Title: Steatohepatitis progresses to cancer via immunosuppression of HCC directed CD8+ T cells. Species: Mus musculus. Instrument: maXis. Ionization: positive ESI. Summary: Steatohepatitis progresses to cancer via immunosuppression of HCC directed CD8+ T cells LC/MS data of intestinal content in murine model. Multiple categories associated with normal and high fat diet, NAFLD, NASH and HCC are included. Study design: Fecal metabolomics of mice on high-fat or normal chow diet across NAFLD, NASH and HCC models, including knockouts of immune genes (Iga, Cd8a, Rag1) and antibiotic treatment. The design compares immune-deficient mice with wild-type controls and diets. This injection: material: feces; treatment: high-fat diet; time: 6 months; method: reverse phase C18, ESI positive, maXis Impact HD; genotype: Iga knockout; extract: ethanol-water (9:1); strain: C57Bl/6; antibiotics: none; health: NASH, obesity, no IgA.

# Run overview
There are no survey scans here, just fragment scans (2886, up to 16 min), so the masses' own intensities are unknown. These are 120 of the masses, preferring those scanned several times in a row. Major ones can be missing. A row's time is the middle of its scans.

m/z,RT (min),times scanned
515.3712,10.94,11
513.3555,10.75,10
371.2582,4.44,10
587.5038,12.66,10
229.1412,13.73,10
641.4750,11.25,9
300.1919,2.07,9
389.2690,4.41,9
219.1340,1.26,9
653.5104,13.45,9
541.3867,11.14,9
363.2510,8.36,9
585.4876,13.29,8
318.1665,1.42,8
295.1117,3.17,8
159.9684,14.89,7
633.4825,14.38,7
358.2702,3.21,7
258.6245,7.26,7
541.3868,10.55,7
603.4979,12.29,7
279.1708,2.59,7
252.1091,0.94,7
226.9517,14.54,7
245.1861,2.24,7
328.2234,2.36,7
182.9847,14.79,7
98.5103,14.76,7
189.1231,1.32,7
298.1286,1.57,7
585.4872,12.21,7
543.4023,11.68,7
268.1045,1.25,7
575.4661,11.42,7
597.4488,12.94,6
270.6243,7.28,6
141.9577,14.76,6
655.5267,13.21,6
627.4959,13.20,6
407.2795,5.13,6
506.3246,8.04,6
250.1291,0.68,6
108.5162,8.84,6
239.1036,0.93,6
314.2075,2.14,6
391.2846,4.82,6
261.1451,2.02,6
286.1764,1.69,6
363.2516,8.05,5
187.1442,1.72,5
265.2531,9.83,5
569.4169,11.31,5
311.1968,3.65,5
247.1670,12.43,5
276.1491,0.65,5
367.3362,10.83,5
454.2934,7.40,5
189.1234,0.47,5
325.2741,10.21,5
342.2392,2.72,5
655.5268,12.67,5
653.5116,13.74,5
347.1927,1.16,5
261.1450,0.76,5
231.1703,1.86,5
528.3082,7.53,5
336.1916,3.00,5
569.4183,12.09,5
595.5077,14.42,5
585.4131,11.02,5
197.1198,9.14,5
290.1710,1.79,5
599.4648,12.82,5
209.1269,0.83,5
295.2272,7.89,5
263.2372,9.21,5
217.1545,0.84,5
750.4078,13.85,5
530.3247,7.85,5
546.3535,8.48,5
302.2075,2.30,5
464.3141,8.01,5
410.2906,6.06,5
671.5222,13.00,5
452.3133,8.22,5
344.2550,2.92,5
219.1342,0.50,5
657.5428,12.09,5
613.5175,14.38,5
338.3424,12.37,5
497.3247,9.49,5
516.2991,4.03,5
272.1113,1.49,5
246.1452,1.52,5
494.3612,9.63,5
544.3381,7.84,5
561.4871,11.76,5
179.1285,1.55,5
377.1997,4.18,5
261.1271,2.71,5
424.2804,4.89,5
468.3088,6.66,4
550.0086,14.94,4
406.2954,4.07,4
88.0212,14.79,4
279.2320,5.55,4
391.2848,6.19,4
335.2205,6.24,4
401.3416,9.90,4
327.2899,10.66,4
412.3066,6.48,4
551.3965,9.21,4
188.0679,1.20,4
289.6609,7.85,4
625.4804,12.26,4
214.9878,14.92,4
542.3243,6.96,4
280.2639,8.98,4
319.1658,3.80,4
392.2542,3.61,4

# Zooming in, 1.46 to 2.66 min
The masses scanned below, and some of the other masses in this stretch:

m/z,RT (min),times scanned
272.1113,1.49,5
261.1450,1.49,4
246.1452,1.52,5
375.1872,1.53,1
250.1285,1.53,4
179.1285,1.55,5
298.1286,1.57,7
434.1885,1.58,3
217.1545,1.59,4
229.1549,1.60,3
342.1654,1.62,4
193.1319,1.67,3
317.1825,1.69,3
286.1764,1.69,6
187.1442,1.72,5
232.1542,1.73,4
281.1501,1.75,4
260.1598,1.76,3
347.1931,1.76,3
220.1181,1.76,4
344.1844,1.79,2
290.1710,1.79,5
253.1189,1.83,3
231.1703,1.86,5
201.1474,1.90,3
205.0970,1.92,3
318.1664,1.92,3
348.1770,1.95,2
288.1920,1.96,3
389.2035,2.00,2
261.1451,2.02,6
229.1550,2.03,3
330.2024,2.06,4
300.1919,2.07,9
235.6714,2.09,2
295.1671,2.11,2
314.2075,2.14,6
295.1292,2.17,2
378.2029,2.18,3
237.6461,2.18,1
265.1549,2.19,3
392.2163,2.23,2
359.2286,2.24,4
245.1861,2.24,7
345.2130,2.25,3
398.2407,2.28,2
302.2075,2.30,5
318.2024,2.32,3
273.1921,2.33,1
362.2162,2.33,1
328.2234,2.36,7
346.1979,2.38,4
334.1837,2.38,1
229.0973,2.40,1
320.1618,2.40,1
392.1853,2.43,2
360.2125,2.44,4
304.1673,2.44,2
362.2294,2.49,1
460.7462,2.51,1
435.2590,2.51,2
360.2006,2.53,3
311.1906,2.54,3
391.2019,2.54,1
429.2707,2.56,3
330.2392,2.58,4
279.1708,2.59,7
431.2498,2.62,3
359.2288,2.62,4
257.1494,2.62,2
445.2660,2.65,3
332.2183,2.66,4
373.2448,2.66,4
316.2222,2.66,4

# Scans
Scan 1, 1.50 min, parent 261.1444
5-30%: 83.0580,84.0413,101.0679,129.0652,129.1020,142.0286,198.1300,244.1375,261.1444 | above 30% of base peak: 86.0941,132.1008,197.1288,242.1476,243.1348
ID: The ion is C11H21N2O5+. A better scan would help confirm this.

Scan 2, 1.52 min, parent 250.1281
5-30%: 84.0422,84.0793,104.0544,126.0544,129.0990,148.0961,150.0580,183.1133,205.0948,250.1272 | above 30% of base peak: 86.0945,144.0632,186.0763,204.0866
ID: The ion is C10H20NO6+. A better scan would help confirm this.

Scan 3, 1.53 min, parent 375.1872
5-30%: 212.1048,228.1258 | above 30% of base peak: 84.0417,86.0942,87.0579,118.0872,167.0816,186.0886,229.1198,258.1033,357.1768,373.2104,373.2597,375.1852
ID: The ion is C15H27N4O7+. A better scan would help confirm this.

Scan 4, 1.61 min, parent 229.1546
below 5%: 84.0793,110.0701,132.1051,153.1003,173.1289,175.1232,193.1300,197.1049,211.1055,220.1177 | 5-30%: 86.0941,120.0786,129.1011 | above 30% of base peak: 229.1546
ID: The ion is C11H21N2O3+. A better scan would help confirm this.

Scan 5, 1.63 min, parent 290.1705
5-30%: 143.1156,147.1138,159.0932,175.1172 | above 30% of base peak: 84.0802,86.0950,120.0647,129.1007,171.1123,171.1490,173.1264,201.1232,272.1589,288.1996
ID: Likely formula C12H23N3O5 ([M+H]+, ion C12H24N3O5+). A better scan would help confirm this. Confidence 0.92.
Assigned peaks:
- 84.0802 = C5H10N+
- 86.0950 = C5H12N+
- 120.0647 = C4H10NO3+
- 129.1007 = C6H13N2O+
- 171.1123 = C8H15N2O2+
- 171.1490 = C9H19N2O+
- 201.1232 = C9H17N2O3+ (loss of C3H7NO2)
- 272.1589 = C12H22N3O4+ (loss of H2O)

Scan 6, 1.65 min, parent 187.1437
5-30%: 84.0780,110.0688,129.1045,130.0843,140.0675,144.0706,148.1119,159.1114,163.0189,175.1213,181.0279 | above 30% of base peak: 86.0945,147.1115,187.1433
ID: The ion is C9H19N2O2+. A better scan would help confirm this. Much of the strong signal is not assigned to this ion.

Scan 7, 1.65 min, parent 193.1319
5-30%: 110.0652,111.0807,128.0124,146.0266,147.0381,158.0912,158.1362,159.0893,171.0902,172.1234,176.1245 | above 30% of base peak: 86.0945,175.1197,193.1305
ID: Mass differences fit H2O to 175.1197. No formula scored well. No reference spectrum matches.

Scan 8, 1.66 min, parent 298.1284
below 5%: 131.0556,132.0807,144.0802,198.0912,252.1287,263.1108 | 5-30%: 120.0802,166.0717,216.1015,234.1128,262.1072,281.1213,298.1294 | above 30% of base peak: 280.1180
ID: The ion is C14H20NO6+. A better scan would help confirm this.

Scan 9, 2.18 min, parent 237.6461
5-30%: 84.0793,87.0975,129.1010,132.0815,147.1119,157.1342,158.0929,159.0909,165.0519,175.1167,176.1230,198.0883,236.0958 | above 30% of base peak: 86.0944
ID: No formula scored well. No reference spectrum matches.

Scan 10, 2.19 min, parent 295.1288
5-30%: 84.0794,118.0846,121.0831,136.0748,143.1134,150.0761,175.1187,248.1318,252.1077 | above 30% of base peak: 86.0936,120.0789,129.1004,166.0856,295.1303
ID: Mass differences fit C5H7NO3 to 166.0856. By mass alone: 166.0856 C9H12NO2+, 136.0748 C8H10NO+. Possible markers: 136.0748 (tyrosine immonium). No formula scored well. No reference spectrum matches.

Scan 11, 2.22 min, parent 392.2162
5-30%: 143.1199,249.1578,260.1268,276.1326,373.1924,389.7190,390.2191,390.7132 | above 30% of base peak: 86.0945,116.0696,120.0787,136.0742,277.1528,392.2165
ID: By mass alone: 116.0696 C5H10NO2+. No formula scored well. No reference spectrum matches.

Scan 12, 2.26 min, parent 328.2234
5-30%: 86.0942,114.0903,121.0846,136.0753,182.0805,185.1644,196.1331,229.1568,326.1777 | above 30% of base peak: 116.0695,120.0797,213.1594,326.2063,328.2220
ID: [M+H]+ of C16H29N3O4; a weak lead is Ile-Val-Pro, CCC(C)C(N)C(=O)NC(C(=O)N1CCCC1C(=O)O)C(C)C or something close to it. Confidence 0.50.
Assigned peaks:
- 114.0903 = C6H12NO+
- 116.0695 = C5H10NO2+
- 120.0797 = C8H10N+
- 136.0753 = C8H10NO+
- 182.0805 = C9H12NO3+
- 185.1644 = C10H21N2O+
- 196.1331 = C11H18NO2+
- 213.1594 = C11H21N2O2+
- 229.1568 = C14H19N3+•
- 328.2220 = precursor
Chance of each structure for C16H29N3O4 [M+H]+:
- Leu-Val-Pro, CC(C)CC(N)C(=O)NC(C(=O)N1CCCC1C(=O)O)C(C)C 0.06
- Ile-Val-Pro, CCC(C)C(N)C(=O)NC(C(=O)N1CCCC1C(=O)O)C(C)C 0.06
- something else 0.88

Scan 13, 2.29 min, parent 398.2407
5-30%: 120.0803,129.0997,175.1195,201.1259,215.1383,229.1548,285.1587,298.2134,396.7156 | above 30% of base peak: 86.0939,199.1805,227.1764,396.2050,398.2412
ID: By mass alone: 120.0803 C8H10N+. Possible markers: 120.0803 (phenylalanine immonium). No formula scored well. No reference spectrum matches.

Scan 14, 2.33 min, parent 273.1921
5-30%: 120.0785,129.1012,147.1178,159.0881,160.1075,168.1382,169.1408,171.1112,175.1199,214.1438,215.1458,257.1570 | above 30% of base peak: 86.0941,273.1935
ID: By mass alone: 160.1075 C6H14N3O2+, 129.1012 C6H13N2O+. No formula scored well. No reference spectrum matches.

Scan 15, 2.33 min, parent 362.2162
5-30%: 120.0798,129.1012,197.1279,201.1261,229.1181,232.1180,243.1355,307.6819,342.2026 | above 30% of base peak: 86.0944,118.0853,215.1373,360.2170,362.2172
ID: By mass alone: 129.1012 C6H13N2O+, 120.0798 C8H10N+, 118.0853 C5H12NO2+. Possible markers: 120.0798 (phenylalanine immonium). No formula scored well. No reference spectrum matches.

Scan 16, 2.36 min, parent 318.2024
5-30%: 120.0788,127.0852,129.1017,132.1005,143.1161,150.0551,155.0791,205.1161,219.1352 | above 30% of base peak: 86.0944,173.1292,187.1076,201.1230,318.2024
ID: The ion is C14H28N3O5+. A better scan would help confirm this.

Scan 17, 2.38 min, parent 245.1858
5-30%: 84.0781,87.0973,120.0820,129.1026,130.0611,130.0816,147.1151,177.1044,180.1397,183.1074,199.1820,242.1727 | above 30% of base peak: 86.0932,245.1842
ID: Best ion formula, uncertain: C12H25N2O3+. Much of the strong signal is not assigned to this ion.

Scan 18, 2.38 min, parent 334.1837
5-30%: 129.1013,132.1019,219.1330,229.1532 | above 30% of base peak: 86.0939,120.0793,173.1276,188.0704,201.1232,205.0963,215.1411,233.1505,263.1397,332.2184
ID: By mass alone: 173.1276 C8H17N2O2+, 129.1013 C6H13N2O+. No formula scored well. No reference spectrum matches.

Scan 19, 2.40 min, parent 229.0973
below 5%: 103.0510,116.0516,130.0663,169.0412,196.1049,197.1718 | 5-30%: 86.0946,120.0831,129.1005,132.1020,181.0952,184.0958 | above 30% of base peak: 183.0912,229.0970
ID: Likely formula C13H12N2O2 ([M+H]+, ion C13H13N2O2+). Confidence 0.78.
Assigned peaks:
- 183.0912 = C12H11N2+ (loss of CH2O2)
- 229.0970 = precursor

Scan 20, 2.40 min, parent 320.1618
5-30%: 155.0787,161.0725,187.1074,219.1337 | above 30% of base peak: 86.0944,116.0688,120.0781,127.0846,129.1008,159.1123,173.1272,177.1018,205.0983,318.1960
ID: The ion is C16H22N3O4+. A better scan would help confirm this.

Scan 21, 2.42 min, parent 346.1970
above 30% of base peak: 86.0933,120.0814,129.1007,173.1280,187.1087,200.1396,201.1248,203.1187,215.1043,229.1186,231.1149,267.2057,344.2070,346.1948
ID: The ion is C15H28N3O6+. A better scan would help confirm this.

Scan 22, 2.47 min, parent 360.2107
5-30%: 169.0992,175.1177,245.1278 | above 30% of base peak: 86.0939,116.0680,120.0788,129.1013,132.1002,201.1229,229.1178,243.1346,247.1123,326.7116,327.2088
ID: By mass alone: 129.1013 C6H13N2O+. No formula scored well. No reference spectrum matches.

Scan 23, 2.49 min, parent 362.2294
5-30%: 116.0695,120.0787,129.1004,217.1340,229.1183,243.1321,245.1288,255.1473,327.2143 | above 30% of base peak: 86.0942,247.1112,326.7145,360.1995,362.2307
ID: No formula scored well. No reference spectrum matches.

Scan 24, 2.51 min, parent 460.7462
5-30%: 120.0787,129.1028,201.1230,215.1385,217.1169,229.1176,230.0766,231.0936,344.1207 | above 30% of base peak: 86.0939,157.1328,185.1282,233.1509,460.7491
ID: By mass alone: 157.1328 C8H17N2O+. No formula scored well. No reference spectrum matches.

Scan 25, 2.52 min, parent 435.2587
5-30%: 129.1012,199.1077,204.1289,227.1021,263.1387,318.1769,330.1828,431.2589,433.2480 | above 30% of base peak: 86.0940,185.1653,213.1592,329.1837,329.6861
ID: By mass alone: 129.1012 C6H13N2O+. No formula scored well. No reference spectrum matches.

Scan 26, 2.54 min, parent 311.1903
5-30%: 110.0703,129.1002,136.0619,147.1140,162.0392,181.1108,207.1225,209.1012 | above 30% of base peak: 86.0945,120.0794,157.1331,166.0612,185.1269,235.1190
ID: By mass alone: 157.1331 C8H17N2O+, 110.0703 C5H8N3+. Possible markers: 110.0703 (histidine immonium). No formula scored well. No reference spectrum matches.

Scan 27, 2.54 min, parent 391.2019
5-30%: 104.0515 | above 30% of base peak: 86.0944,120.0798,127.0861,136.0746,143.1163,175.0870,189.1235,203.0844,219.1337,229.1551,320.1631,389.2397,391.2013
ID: Likely formula C16H30N4O5S ([M+H]+, ion C16H31N4O5S+). Confidence 0.77.
Assigned peaks:
- 104.0515 = C4H10NS+
- 120.0798 = C8H10N+
- 127.0861 = C6H11N2O+
- 136.0746 = C8H10NO+
- 143.1163 = C7H15N2O+
- 219.1337 = C9H19N2O4+
- 391.2013 = precursor
Chance of each structure for C16H30N4O5S [M+H]+:
- CCC(C)C(NC(=O)CNC(=O)C(CCSC)NC(=O)C(C)N)C(=O)O (in silico) 0.06
- CCC(C)C(NC(=O)CNC(=O)C(CCSC)NC(=O)CCN)C(=O)O 0.06
- something else 0.88

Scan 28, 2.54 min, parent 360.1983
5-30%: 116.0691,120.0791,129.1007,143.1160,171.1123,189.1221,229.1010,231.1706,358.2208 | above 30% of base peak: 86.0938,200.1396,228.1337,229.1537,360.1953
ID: By mass alone: 171.1123 C8H15N2O2+. No formula scored well. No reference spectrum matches.

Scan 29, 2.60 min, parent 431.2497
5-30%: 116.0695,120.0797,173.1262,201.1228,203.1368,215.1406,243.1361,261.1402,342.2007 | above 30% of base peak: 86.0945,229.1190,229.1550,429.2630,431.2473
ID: The ion is C19H35N4O7+. A better scan would help confirm this.

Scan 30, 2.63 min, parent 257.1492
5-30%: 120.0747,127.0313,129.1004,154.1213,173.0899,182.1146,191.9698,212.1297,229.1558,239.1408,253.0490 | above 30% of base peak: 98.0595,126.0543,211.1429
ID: Likely formula C12H20N2O4 ([M+H]+, ion C12H21N2O4+). A better scan would help confirm this. Confidence 0.79.
Assigned peaks:
- 98.0595 = C5H8NO+
- 126.0543 = C6H8NO2+
- 154.1213 = C9H16NO+
- 211.1429 = C11H19N2O2+ (loss of CH2O2)
Chance of each structure for C12H20N2O4 [M+H]+:
- CCC(C)C(NC(=O)C1CCCN1C=O)C(=O)O (in silico) 0.08
- CCC(C)C(NC(=O)CN1CCCC1=O)C(=O)O 0.06
- CCC(C)C(NC(=O)C1CCC(=O)N1C)C(=O)O 0.04
- CC(C)CC(NC(=O)C1CCCN1C=O)C(=O)O (in silico) 0.03
- something else 0.79

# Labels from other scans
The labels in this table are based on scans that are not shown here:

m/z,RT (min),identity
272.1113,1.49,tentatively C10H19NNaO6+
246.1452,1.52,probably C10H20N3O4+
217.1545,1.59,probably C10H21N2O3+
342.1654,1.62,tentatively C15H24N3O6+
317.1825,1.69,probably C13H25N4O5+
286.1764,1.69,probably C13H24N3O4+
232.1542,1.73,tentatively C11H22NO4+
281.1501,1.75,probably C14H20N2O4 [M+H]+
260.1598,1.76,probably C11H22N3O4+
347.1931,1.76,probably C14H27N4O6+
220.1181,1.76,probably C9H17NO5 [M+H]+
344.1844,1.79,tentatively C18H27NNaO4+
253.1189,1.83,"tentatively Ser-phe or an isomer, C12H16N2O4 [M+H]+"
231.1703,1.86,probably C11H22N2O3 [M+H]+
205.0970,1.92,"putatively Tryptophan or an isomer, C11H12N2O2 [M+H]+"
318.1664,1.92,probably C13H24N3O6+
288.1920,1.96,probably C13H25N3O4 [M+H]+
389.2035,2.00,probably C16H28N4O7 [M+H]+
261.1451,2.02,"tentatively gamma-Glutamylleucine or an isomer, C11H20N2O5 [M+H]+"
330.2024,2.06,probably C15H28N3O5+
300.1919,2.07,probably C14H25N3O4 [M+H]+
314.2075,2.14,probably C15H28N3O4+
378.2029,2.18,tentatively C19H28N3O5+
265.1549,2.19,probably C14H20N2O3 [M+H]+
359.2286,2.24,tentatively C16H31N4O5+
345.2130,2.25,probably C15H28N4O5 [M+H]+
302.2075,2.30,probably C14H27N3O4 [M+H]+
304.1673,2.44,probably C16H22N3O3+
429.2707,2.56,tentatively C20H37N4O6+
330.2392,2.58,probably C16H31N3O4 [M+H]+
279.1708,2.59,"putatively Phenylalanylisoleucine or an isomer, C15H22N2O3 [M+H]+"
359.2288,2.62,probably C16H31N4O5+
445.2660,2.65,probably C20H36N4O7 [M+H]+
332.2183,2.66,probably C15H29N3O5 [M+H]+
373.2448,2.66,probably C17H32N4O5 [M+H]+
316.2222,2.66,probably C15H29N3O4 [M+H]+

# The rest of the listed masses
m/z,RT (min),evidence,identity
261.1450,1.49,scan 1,probably C11H21N2O5+
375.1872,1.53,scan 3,probably C15H27N4O7+
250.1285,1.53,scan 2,probably C10H20NO6+
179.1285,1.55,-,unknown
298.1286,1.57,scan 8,probably C14H20NO6+
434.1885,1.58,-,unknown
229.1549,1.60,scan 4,probably C11H21N2O3+
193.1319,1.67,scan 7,unknown
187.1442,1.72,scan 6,probably C9H19N2O2+ (the spectrum may be mixed)
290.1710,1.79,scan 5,probably C12H23N3O5 [M+H]+
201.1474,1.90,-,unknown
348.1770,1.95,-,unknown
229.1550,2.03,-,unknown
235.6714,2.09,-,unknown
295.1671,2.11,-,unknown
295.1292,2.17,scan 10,unknown
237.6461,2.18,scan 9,unknown
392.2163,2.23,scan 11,unknown
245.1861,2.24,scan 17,tentatively C12H25N2O3+ (the spectrum may be mixed)
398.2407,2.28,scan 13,unknown
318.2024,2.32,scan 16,probably C14H28N3O5+
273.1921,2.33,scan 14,unknown
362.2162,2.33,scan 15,unknown
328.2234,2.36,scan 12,"tentatively Ile-Val-Pro or an isomer, C16H29N3O4 [M+H]+"
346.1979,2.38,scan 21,probably C15H28N3O6+
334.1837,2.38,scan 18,unknown
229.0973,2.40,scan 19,probably C13H12N2O2 [M+H]+
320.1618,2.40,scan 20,probably C16H22N3O4+
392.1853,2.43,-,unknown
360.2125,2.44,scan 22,unknown
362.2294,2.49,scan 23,unknown
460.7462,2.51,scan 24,unknown
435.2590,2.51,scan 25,unknown
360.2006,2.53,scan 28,unknown
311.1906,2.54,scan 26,unknown
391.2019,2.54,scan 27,probably C16H30N4O5S [M+H]+
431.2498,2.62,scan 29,probably C19H35N4O7+
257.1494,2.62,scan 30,probably C12H20N2O4 [M+H]+